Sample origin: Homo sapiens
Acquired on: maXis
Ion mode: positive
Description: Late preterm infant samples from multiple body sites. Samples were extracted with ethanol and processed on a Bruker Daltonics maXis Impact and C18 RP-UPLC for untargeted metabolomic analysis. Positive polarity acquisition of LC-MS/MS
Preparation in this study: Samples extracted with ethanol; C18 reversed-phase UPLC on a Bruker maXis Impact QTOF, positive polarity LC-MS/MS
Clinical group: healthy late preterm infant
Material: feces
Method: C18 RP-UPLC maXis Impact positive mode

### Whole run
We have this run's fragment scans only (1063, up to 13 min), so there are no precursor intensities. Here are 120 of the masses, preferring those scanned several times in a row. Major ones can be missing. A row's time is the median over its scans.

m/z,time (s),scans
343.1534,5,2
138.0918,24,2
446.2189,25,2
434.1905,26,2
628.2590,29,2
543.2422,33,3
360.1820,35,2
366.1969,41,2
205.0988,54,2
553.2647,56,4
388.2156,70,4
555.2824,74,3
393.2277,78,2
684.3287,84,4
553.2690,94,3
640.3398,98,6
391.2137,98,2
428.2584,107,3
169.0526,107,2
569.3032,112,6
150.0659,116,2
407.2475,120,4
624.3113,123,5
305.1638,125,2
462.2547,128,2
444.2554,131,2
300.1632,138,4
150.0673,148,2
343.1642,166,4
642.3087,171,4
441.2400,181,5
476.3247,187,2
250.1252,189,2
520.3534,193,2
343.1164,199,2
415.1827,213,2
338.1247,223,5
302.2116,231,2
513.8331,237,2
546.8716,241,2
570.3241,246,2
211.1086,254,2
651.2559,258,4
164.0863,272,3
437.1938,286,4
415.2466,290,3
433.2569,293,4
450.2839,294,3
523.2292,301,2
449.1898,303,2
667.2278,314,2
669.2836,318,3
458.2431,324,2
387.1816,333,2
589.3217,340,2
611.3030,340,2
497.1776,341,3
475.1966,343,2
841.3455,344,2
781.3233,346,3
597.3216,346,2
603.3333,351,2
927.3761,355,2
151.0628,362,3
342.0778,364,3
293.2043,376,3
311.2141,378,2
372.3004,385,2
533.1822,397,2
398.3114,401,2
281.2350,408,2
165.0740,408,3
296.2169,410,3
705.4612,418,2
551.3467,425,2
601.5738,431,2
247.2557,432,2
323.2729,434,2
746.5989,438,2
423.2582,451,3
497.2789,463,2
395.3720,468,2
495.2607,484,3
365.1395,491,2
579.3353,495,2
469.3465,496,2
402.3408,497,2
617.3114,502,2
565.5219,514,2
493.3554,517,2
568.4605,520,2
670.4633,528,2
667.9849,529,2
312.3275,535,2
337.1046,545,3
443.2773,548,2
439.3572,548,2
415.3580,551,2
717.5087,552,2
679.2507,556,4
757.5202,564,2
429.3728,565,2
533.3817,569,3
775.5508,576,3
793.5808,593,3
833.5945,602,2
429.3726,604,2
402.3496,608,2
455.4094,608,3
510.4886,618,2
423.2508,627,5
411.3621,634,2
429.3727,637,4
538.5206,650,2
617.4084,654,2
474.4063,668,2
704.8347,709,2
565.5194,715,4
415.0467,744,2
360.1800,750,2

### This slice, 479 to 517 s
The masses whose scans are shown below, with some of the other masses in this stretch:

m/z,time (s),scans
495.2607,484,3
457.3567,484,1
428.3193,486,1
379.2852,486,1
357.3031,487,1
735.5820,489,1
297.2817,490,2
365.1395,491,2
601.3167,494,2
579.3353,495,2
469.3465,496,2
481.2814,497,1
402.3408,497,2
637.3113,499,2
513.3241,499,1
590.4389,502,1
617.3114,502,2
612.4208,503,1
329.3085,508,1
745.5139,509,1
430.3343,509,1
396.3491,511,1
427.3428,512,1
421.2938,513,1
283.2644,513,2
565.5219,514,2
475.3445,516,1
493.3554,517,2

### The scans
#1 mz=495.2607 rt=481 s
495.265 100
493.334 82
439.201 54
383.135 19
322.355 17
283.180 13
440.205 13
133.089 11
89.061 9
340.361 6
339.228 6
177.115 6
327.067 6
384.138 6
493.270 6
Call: Neutral losses: C4H8 to 439.201. By mass alone: 89.061 C4H9O2+.

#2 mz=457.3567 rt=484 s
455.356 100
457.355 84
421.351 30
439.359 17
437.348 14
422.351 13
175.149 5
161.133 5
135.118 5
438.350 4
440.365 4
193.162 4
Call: Ion formula probably C30H47O3+. What was isolated is the M+2 isotope of that ion.

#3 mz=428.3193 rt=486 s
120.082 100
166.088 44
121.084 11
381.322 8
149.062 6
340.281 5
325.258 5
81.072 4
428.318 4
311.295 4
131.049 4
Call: Level 3: C27H41NO3 | [M+H]+ | FA 18:2 amide of phenylalanine or isomer. The chain is known only by its carbons and double bonds. Belongs to N-acyl amide.
Peak assignments:
  120.082: C8H10N+
  131.049: C9H7O+
  166.088: C9H12NO2+
  428.318: C27H42NO3+ (precursor)

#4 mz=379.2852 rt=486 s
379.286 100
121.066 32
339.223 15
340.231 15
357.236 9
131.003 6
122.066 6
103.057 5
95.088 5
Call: Ion formula probably C23H39O4+. This scan alone may not settle the call.

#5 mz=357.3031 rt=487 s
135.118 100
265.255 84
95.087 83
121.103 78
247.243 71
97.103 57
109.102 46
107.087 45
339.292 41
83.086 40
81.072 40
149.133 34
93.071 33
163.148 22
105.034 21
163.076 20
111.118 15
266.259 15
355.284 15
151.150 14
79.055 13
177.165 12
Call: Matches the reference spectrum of MG 18:1: C21H40O4, ion [M+H]+. Belongs to monoacylglycerol.
Peak assignments:
  81.072: C6H9+
  83.086: C6H11+
  93.071: C7H9+
  95.087: C7H11+
  97.103: C7H13+
  107.087: C8H11+
  109.102: C8H13+
  111.118: C8H15+
  121.103: C9H13+
  135.118: C10H15+
  149.133: C11H17+
  151.150: C11H19+
  163.148: C12H19+
  177.165: C13H21+
  247.243: C18H31+
  265.255: C18H33O+ (loss of C3H8O3)
  339.292: C21H39O3+ (loss of H2O)

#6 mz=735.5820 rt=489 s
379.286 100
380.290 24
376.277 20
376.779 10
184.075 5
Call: Elutes with scan 5, and the two masses fit one molecule, C21H40O4, as [M+H]+ there and [2M+Na]+ here. That would make the ion C42H80NaO8+.

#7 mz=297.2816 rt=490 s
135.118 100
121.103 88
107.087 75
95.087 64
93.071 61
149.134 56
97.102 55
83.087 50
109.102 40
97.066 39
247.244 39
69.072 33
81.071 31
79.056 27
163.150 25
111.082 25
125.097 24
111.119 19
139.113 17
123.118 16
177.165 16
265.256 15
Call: Probably FA 18:1 methyl ester, C19H36O2, as [M+H]+.
Peak assignments:
  69.072: C5H9+
  79.056: C6H7+
  81.071: C6H9+
  83.087: C6H11+
  93.071: C7H9+
  95.087: C7H11+
  97.066: C6H9O+
  97.102: C7H13+
  107.087: C8H11+
  109.102: C8H13+
  111.082: C7H11O+
  111.119: C8H15+
  121.103: C9H13+
  123.118: C9H15+
  125.097: C8H13O+
  135.118: C10H15+
  139.113: C9H15O+
  149.134: C11H17+
  163.150: C12H19+
  247.244: C18H31+
  265.256: C18H33O+ (loss of CH4O)

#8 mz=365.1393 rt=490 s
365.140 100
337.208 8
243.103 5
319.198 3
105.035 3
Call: Ion formula probably C20H22NaO5+. This scan alone may not settle the call.

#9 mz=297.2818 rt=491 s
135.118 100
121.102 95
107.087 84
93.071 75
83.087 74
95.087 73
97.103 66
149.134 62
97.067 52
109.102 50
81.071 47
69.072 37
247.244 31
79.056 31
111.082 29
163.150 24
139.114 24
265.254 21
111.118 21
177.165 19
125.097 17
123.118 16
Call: A weak lead: FA 18:1 methyl ester, C19H36O2, [M+H]+. This scan alone may not settle the call.
Peak assignments:
  69.072: C5H9+
  79.056: C6H7+
  81.071: C6H9+
  83.087: C6H11+
  93.071: C7H9+
  95.087: C7H11+
  97.067: C6H9O+
  97.103: C7H13+
  107.087: C8H11+
  109.102: C8H13+
  111.082: C7H11O+
  111.118: C8H15+
  121.102: C9H13+
  123.118: C9H15+
  125.097: C8H13O+
  135.118: C10H15+
  139.114: C9H15O+
  149.134: C11H17+
  163.150: C12H19+
  247.244: C18H31+
  265.254: C18H33O+ (loss of CH4O)

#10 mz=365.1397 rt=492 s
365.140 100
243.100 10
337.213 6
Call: C20H22NaO5+; most likely C20H22O5 as [M+Na]+. No structure assigned. Likely class: Benzene and substituted derivatives. This scan alone may not settle the call.
Structure candidates for C20H22O5 [M+Na]+, most likely first:
  0.23 Di(propylene glycol) dibenzoate, CC(COCC(C)OC(=O)c1ccccc1)OC(=O)c1ccccc1
  0.16 2-(2-benzoyloxypropoxy)propyl benzoate, CC(COC(=O)c1ccccc1)OCC(C)OC(=O)c1ccccc1
  0.12 3-(3-benzoyloxypropoxy)propyl benzoate, O=C(OCCCOCCCOC(=O)c1ccccc1)c1ccccc1
  0.05 2-(1-benzoyloxypropan-2-yloxy)propyl benzoate, CC(COC(=O)c1ccccc1)OC(C)COC(=O)c1ccccc1
  0.44 other

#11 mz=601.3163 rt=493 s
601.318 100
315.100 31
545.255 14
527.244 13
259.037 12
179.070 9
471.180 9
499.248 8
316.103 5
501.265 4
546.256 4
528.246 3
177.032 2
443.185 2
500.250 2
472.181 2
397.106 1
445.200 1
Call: C28H51NaO10P+; most likely C28H51O10P as [M+Na]+. No structure assigned. This scan alone may not settle the call.
Peak assignments:
  443.185: C19H33NaO8P+
  471.180: C20H33NaO9P+
  527.244: C24H41NaO9P+ (loss of C4H10O)
  545.255: C24H43NaO10P+ (loss of C4H8)
  601.318: C28H51NaO10P+ (precursor)

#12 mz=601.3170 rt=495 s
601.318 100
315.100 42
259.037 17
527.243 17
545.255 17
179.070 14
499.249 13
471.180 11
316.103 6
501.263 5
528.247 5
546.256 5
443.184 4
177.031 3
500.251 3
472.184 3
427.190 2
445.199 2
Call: C28H51NaO10P+; most likely C28H51O10P as [M+Na]+. No structure assigned. This scan alone may not settle the call.
Peak assignments:
  427.190: C19H33NaO7P+
  443.184: C19H33NaO8P+
  471.180: C20H33NaO9P+
  527.243: C24H41NaO9P+ (loss of C4H10O)
  545.255: C24H43NaO10P+ (loss of C4H8)
  601.318: C28H51NaO10P+ (precursor)

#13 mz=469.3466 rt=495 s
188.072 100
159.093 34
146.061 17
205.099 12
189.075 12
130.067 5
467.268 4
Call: C29H45N2O3+; most likely C29H44N2O3 as [M+H]+. No structure assigned. Likely class: Carboxylic acids and derivatives.
Peak assignments:
  130.067: C9H8N+
  146.061: C9H8NO+
  159.093: C10H11N2+
  188.072: C11H10NO2+
  205.099: C11H13N2O2+

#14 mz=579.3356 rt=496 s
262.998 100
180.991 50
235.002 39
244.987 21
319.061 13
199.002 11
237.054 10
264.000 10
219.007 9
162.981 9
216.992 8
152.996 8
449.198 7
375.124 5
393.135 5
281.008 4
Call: Appears at about the same time as scan 11, and the two masses fit one molecule, C28H51O10P, as [M+Na]+ there and [M+H]+ here. The ion is then C28H52O10P+.
Structure candidates for C28H51O10P [M+H]+, most likely first:
  0.11 CCCCOC(=O)CC(C(=O)OCCCC)P(=O)(OCCCC)C(CC(=O)OCCCC)C(=O)OCCCC (in silico)
  0.89 other
Peak assignments:
  152.996: C3H6O5P+
  162.981: C4H4O5P+
  180.991: C4H6O6P+
  216.992: C7H6O6P+
  244.987: C8H6O7P+
  393.135: C16H26O9P+
  449.198: C20H34O9P+

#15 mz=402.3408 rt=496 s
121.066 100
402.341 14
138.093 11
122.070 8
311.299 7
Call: C26H44NO2+; most likely C26H43NO2 as [M+H]+. No structure assigned. Likely class: Phenols.
Peak assignments:
  121.066: C8H9O+
  138.093: C8H12NO+
  311.299: C20H39O2+ (loss of C6H5N)
  402.341: C26H44NO2+ (precursor)

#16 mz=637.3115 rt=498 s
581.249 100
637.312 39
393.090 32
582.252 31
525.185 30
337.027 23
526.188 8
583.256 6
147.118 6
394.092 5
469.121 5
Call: Neutral losses: C4H8 to 581.249. Tentative formulas, best first: C29H49O15+ 0.23.

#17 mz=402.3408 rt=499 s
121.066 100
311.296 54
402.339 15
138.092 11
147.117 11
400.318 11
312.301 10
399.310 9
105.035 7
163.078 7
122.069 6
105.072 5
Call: Ion formula probably C26H44NO2+. This scan alone may not settle the call.
Peak assignments:
  105.035: C7H5O+
  121.066: C8H9O+
  138.092: C8H12NO+
  147.117: C11H15+
  163.078: C10H11O2+
  311.296: C20H39O2+ (loss of C6H5N)
  402.339: C26H44NO2+ (precursor)

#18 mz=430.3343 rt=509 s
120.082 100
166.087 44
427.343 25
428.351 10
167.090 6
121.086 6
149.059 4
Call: A weak lead: FA 18:1 amide of phenylalanine, C27H43NO3, [M+H]+.
Peak assignments:
  120.082: C8H10N+
  149.059: C9H9O2+
  166.087: C9H12NO2+

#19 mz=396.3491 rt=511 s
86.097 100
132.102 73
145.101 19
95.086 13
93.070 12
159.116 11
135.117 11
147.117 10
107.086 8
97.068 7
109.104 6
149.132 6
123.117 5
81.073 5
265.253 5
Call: Probably FA 18:1 amide of leucine, C24H45NO3, as [M+H]+.
Peak assignments:
  86.097: C5H12N+
  93.070: C7H9+
  95.086: C7H11+
  107.086: C8H11+
  123.117: C9H15+
  132.102: C6H14NO2+
  135.117: C10H15+
  145.101: C11H13+
  147.117: C11H15+
  149.132: C11H17+
  159.116: C12H15+
  265.253: C18H33O+

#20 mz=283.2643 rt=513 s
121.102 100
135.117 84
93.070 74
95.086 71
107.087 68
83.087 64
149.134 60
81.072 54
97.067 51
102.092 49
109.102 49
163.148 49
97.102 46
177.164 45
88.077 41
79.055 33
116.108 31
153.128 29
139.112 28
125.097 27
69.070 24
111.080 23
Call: Composition C18H35O2+; not identified further.
Peak assignments:
  69.070: C5H9+
  79.055: C6H7+
  81.072: C6H9+
  83.087: C6H11+
  93.070: C7H9+
  95.086: C7H11+
  97.067: C6H9O+
  97.102: C7H13+
  107.087: C8H11+
  109.102: C8H13+
  111.080: C7H11O+
  121.102: C9H13+
  125.097: C8H13O+
  135.117: C10H15+
  139.112: C9H15O+
  149.134: C11H17+
  153.128: C10H17O+

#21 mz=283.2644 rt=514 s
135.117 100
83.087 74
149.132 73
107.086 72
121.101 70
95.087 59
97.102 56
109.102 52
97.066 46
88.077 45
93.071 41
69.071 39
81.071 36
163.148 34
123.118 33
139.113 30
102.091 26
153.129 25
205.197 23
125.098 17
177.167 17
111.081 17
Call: C18H35O2+; most likely C18H34O2 as [M+H]+. No structure assigned.
Peak assignments:
  69.071: C5H9+
  81.071: C6H9+
  83.087: C6H11+
  93.071: C7H9+
  95.087: C7H11+
  97.066: C6H9O+
  97.102: C7H13+
  107.086: C8H11+
  109.102: C8H13+
  111.081: C7H11O+
  121.101: C9H13+
  123.118: C9H15+
  125.098: C8H13O+
  135.117: C10H15+
  139.113: C9H15O+
  149.132: C11H17+
  153.129: C10H17O+
  205.197: C15H25+

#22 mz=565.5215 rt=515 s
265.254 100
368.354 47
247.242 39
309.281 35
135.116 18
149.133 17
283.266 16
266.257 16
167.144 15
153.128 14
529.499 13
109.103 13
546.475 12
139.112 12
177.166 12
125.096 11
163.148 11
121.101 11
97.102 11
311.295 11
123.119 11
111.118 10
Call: Composition C36H69O4+; not identified further. Likely class: Fatty Acyls.
Peak assignments:
  97.102: C7H13+
  109.103: C8H13+
  111.118: C8H15+
  121.101: C9H13+
  125.096: C8H13O+
  135.116: C10H15+
  139.112: C9H15O+
  149.133: C11H17+
  153.128: C10H17O+
  163.148: C12H19+
  167.144: C11H19O+
  177.166: C13H21+
  247.242: C18H31+
  265.254: C18H33O+
  283.266: C18H35O2+
  309.281: C20H37O2+
  311.295: C20H39O2+
  529.499: C36H65O2+ (loss of 2 H2O)

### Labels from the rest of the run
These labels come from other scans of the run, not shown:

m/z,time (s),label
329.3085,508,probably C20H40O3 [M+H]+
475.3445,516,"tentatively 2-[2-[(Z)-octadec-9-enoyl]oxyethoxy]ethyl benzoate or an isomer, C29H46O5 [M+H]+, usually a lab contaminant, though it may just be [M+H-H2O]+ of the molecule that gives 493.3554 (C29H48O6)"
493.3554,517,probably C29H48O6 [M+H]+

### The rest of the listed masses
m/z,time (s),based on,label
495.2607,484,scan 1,unlabelled
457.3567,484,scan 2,perhaps an isotope peak of C30H47O3+
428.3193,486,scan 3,"tentatively FA 18:2 amide of phenylalanine or an isomer, C27H41NO3 [M+H]+"
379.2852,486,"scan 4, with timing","tentatively C23H39O4+, though it may just be [M+Na]+ of the molecule that gives 357.3031 (putatively MG 18:1)"
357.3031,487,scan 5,"putatively MG 18:1, C21H40O4 [M+H]+"
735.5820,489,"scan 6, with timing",probably [2M+Na]+ of the molecule that gives 357.3031 (putatively MG 18:1)
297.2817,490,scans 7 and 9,"likely FA 18:1 methyl ester, C19H36O2 [M+H]+"
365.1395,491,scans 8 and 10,probably C20H22O5 [M+Na]+
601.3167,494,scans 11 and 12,probably C28H51O10P [M+Na]+
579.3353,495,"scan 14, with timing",probably [M+H]+ of the molecule that gives 601.3167 (C28H51O10P)
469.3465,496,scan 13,probably C29H44N2O3 [M+H]+
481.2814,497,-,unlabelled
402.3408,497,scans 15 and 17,probably C26H43NO2 [M+H]+
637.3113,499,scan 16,unlabelled
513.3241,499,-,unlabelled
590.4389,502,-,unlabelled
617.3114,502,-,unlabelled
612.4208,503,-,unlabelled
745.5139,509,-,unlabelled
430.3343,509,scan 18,"tentatively FA 18:1 amide of phenylalanine, C27H43NO3 [M+H]+"
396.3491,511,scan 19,"likely FA 18:1 amide of leucine, C24H45NO3 [M+H]+"
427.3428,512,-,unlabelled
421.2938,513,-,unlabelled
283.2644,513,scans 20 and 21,probably C18H34O2 [M+H]+
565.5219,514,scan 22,C36H69O4+

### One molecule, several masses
- At 487 s, 2 masses probably come from one molecule, putatively MG 18:1 (C21H40O4): 357.3031 [M+H]+ and 735.5820 [2M+Na]+.
- At 494 s, 2 masses probably come from one molecule, C28H51O10P: 601.3167 [M+Na]+ and 579.3353 [M+H]+.